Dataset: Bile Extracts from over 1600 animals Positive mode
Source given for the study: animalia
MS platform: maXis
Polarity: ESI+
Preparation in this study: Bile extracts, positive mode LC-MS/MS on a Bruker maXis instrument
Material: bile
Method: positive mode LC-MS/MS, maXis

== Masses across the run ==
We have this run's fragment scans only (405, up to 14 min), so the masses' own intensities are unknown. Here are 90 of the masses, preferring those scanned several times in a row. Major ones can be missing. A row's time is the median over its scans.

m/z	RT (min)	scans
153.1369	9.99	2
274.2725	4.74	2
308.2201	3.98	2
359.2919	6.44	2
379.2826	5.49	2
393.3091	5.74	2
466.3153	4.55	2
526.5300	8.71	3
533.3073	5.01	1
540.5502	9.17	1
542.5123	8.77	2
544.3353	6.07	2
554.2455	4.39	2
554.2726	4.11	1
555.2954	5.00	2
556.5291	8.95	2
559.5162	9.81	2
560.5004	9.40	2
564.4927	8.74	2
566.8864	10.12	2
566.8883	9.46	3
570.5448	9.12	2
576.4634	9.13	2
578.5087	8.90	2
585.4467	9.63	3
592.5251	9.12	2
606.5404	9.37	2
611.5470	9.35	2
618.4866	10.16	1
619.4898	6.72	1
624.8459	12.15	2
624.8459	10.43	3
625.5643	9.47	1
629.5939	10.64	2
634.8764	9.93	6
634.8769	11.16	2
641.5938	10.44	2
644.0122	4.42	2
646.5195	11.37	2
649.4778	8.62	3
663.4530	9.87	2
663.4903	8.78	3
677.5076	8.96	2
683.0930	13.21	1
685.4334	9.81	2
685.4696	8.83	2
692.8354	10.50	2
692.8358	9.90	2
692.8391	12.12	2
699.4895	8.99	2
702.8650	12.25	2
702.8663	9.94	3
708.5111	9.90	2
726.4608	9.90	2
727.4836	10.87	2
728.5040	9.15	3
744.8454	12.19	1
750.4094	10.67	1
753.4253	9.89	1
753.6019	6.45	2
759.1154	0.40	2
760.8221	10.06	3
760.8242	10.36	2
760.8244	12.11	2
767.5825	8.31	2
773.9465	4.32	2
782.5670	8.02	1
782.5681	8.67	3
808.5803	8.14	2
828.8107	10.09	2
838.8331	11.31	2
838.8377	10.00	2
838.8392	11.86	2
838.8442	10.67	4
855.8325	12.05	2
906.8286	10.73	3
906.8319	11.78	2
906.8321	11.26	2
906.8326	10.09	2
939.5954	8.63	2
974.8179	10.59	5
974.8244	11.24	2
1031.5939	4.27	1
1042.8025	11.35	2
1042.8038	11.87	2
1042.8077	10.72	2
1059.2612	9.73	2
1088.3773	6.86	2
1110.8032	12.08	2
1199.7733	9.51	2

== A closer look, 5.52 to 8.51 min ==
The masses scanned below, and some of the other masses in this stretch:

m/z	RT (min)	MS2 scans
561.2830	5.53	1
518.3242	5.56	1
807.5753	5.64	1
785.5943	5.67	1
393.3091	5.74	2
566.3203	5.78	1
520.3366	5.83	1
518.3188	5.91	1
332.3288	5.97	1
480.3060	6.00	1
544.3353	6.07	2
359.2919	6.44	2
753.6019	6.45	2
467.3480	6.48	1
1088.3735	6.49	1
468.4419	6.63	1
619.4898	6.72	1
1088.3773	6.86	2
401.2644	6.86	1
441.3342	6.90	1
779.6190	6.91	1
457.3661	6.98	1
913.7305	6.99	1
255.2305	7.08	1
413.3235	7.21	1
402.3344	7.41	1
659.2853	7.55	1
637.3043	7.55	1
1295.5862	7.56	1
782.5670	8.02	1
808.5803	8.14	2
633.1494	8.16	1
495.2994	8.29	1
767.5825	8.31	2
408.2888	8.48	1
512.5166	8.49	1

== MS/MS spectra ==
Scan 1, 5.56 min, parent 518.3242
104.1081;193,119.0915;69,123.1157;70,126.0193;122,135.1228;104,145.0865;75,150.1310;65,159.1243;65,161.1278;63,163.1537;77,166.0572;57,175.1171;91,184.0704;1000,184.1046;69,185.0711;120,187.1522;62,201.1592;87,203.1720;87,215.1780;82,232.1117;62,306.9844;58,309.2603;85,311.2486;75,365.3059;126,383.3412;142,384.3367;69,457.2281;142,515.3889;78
Best ion formula, uncertain: C26H49NO7P+.

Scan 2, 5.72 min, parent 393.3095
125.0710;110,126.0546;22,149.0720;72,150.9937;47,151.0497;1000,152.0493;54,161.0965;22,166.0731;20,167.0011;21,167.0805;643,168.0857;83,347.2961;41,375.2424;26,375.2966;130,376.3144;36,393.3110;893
Best ion formula, uncertain: C26H42NaO+. This ion alone may not settle the call. Much of the strong signal is not assigned to this ion.

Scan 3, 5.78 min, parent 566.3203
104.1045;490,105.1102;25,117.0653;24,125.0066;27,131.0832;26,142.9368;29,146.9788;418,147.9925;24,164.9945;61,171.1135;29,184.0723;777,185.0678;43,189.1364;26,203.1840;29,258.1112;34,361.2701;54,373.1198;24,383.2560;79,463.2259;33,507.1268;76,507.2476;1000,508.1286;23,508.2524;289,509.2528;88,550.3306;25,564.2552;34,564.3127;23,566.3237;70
Tentatively the lipid LPC 20:4 (C28H50NO7P, [M+Na]+). Confidence 0.56.
Fragment ions:
  507.2476: C25H41NaO7P+ (C3H9N lost)
  566.3237: C28H50NNaO7P+ precursor

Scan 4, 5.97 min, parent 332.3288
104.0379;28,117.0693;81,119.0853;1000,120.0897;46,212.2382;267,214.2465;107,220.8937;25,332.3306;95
[M]+ of C23H42N; probably dodecyl-[(4-ethylphenyl)methyl]-dimethylazanium, CCCCCCCCCCCC[N+](C)(C)Cc1ccc(CC)cc1 or a near isomer. Confidence 0.72.
Fragment ions:
  117.0693: C9H9+
  119.0853: C9H11+
  212.2382: C14H30N+ (C9H12 lost)
  332.3306: C23H42N+ precursor

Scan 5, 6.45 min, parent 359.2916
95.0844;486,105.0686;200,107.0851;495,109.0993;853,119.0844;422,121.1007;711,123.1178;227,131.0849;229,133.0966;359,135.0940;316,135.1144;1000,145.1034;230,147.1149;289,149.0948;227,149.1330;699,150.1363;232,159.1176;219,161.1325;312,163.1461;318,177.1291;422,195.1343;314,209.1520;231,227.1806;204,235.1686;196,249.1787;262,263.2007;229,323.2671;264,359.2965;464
Composition C24H39O2+; not identified further. This scan alone may not settle the call.

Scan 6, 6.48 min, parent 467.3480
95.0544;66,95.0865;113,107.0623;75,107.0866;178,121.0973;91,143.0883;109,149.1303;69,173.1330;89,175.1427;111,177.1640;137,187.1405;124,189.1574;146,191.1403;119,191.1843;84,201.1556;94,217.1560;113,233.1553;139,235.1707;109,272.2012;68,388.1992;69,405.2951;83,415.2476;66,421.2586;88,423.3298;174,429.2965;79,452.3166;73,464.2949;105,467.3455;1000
Best ion formula, uncertain: C26H47N2O5+. This ion alone may not settle the call. Confidence 0.75.
Fragment ions:
  95.0865: C7H11+
  107.0866: C8H11+
  121.0973: C4H13N2O2+
  173.1330: C13H17+
  175.1427: C8H19N2O2+
  177.1640: C13H21+
  191.1403: C8H19N2O3+
  217.1560: C10H21N2O3+
  233.1553: C15H21O2+
  235.1707: C15H23O2+
  467.3455: C26H47N2O5+ precursor

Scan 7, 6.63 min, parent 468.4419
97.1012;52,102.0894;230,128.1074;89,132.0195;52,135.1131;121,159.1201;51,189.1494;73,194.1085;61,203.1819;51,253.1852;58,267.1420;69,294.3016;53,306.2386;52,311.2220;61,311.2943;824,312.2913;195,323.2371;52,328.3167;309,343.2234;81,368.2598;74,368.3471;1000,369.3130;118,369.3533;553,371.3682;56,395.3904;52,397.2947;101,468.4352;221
Composition C29H58NO3+; not identified further. This scan alone may not settle the call.

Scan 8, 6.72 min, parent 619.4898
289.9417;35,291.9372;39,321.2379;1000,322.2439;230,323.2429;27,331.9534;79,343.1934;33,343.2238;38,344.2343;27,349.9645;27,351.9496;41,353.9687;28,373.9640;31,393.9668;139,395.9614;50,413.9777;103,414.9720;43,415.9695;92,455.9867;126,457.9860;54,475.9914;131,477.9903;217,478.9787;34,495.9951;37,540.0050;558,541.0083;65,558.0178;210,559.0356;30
Composition C36H68NaO6+; not identified further. Much of the strong signal is not assigned to this ion.

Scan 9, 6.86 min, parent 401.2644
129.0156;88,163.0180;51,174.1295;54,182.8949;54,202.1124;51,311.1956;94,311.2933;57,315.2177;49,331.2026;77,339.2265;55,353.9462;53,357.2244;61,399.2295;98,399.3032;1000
Best ion formula, uncertain: C23H38NaO4+. This scan alone may not settle the call. Much of the strong signal is not assigned to this ion.

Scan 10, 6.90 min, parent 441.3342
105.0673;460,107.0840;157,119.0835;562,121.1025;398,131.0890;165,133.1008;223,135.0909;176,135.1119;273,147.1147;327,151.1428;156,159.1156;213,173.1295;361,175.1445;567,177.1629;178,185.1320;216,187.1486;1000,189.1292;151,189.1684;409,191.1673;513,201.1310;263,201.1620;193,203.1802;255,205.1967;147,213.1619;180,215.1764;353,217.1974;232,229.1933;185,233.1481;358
Best ion formula, uncertain: C29H45O3+. Much of the strong signal is not assigned to this ion.

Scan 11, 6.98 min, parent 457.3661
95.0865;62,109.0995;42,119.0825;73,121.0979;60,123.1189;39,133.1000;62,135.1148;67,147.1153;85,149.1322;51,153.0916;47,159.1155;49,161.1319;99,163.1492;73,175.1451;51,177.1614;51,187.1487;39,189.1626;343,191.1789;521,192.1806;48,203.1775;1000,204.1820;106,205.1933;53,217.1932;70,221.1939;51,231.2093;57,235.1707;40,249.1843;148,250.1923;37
Tentatively Oleanolic acid, CC1(C)CCC2(C(=O)O)CCC3(C)C(=CCC4C5(C)CCC(O)C(C)(C)C5CCC43C)C2C1 or a related isomer (C30H48O3, [M+H]+). Confidence 0.69.
Possible structures for C30H48O3 [M+H]+ (probability):
  Oleanolic acid, CC1(C)CCC2(C(=O)O)CCC3(C)C(=CCC4C5(C)CCC(O)C(C)(C)C5CCC43C)C2C1, p=0.11
  Ursolic acid, CC1CCC2(C(=O)O)CCC3(C)C(=CCC4C5(C)CCC(O)C(C)(C)C5CCC43C)C2C1C, p=0.11
  Katonic acid, CC1(C(=O)O)CCC2(C)CCC3(C)C(=CCC4C5(C)CCC(O)C(C)(C)C5CCC43C)C2C1, p=0.07
  Ursolic acid (Malol), CC1CC(C(=O)O)C2CCC3(C)C(=CCC4C5(C)CCC(O)C(C)(C)C5CCC43C)C2C1C, p=0.05
  Oleanolic Acid (Caryophyllin), CC1(C)CC(C(=O)O)C2CCC3(C)C(=CCC4C5(C)CCC(O)C(C)(C)C5CCC43C)C2C1, p=0.05
  none of these, p=0.61
Fragment ions:
  95.0865: C7H11+
  109.0995: C8H13+
  133.1000: C10H13+
  147.1153: C11H15+
  149.1322: C11H17+
  153.0916: C9H13O2+
  159.1155: C12H15+
  161.1319: C12H17+
  163.1492: C12H19+
  189.1626: C14H21+
  191.1789: C14H23+
  203.1775: C15H23+
  205.1933: C15H25+
  217.1932: C16H25+
  231.2093: C17H27+
  249.1843: C16H25O2+

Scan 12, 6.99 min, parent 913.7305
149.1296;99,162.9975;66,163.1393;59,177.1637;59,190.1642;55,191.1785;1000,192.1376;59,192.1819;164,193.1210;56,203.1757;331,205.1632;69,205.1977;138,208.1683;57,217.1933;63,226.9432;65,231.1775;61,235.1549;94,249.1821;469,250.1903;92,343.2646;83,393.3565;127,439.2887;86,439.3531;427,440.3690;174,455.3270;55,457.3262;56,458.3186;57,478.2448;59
Elutes with scan 11, and the two masses fit one molecule, C30H48O3, as [M+H]+ there and [2M+H]+ here. That would make the ion C60H97O6+.
Fragment ions:
  177.1637: C13H21+
  191.1785: C14H23+
  193.1210: C12H17O2+
  217.1933: C16H25+
  235.1549: C11H23O5+
  249.1821: C16H25O2+
  343.2646: C23H35O2+
  439.3531: C30H47O2+
  455.3270: C33H43O+
  457.3262: C29H45O4+

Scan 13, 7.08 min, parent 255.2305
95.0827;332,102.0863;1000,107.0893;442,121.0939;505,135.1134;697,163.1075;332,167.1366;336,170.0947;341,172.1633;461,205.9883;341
Composition C16H31O2+; not identified further. This scan alone may not settle the call. Much of the strong signal is not assigned to this ion.

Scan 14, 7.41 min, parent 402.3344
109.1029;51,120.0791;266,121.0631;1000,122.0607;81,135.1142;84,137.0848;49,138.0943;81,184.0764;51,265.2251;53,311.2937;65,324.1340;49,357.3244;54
Tentatively the lipid FA 18:1 amide of tyramine (C26H43NO2, [M+H]+). Confidence 0.60.
Fragment ions:
  120.0791: C8H10N+
  121.0631: C8H9O+
  122.0607: C7H8NO+
  311.2937: C20H39O2+ (C6H5N lost)

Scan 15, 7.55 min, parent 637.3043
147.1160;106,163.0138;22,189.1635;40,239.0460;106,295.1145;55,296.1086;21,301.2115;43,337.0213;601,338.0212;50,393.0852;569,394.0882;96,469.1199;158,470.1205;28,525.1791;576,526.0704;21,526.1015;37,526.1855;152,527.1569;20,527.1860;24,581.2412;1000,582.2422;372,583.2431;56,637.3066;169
Best ion formula, uncertain: C33H51O8P2+. Confidence 0.58.
Possible structures for C33H50O8P2 [M+H]+ (probability):
  CC(C)(C)c1ccc(OP2(=O)OCC3(CO2)COP(=O)(Oc2ccc(C(C)(C)C)cc2C(C)(C)C)OC3)c(C(C)(C)C)c1, p=0.47
  none of these, p=0.53
Fragment ions:
  147.1160: C11H15+
  189.1635: C14H21+
  393.0852: C15H23O8P2+
  469.1199: C21H27O8P2+ (C12H24 lost)
  525.1791: C25H35O8P2+ (C8H16 lost)
  581.2412: C29H43O8P2+ (C4H8 lost)
  637.3066: C33H51O8P2+ precursor

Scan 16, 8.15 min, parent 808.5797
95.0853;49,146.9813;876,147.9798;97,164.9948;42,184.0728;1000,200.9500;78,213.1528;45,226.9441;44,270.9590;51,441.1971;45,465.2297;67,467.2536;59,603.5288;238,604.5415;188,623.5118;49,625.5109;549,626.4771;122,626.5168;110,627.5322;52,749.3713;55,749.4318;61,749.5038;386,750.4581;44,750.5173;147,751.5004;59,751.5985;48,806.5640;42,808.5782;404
Best ion formula, uncertain: C44H84NNaO8P+. This scan alone may not settle the call. Confidence 0.81.
Fragment ions:
  95.0853: C7H11+
  146.9813: C2H5NaO4P+
  147.9798: C3H3NO4P+
  467.2536: C23H41NaO6P+
  749.5038: C41H75NaO8P+ (C3H9N lost)
  808.5782: C44H84NNaO8P+ precursor

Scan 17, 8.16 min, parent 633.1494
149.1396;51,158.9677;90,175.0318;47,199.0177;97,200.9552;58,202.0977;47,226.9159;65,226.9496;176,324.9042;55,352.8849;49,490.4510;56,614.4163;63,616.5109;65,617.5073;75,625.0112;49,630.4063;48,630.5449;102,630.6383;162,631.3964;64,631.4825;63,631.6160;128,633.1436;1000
Reads as siloxane background ion. This scan alone may not settle the call. Confidence 0.93.

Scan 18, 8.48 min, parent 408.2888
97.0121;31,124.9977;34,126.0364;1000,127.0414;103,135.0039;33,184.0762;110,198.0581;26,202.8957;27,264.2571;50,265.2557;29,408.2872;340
C24H42NO2S+; most likely C24H41NO2S as [M+H]+. No structure assigned. This scan alone may not settle the call. Confidence 0.73.
Fragment ions:
  126.0364: C6H8NS+

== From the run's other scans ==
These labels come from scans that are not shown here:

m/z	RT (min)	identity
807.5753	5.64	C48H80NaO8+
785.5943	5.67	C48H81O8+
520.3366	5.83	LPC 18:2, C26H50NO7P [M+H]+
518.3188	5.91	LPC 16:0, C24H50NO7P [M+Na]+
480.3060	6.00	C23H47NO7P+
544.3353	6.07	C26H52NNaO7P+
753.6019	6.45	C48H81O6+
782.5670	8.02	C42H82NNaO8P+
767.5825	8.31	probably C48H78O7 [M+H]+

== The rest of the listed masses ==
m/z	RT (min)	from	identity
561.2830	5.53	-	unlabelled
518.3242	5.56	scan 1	tentatively C26H49NO7P+
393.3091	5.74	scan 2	tentatively C26H42NaO+ (the spectrum may be mixed)
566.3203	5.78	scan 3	tentatively LPC 20:4, C28H50NO7P [M+Na]+
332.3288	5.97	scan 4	likely dodecyl-[(4-ethylphenyl)methyl]-dimethylazanium or an isomer, C23H42N [M]+, usually a lab contaminant
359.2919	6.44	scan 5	probably C24H39O2+
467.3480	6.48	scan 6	tentatively C26H47N2O5+
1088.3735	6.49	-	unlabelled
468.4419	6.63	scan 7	probably C29H58NO3+
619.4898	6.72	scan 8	probably C36H68NaO6+ (the spectrum may be mixed)
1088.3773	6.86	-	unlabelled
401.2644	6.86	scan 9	tentatively C23H38NaO4+ (the spectrum may be mixed)
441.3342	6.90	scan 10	tentatively C29H45O3+ (the spectrum may be mixed)
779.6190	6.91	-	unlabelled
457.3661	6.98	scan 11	tentatively Oleanolic acid or an isomer, C30H48O3 [M+H]+
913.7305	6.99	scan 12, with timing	probably [2M+H]+ of the molecule that gives 457.3661 (tentatively Oleanolic acid or an isomer)
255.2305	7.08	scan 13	probably C16H31O2+ (the spectrum may be mixed)
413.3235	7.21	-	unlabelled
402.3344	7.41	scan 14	tentatively FA 18:1 amide of tyramine, C26H43NO2 [M+H]+
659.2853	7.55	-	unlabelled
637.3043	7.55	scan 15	tentatively C33H51O8P2+
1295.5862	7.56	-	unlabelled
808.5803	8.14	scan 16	tentatively C44H84NNaO8P+
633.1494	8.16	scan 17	probably a siloxane background ion
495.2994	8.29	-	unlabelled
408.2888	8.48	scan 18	probably C24H41NO2S [M+H]+
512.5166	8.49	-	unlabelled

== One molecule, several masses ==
- At 6.98 min, 2 masses probably come from one molecule, tentatively Oleanolic acid or an isomer (C30H48O3): 457.3661 [M+H]+ and 913.7305 [2M+H]+.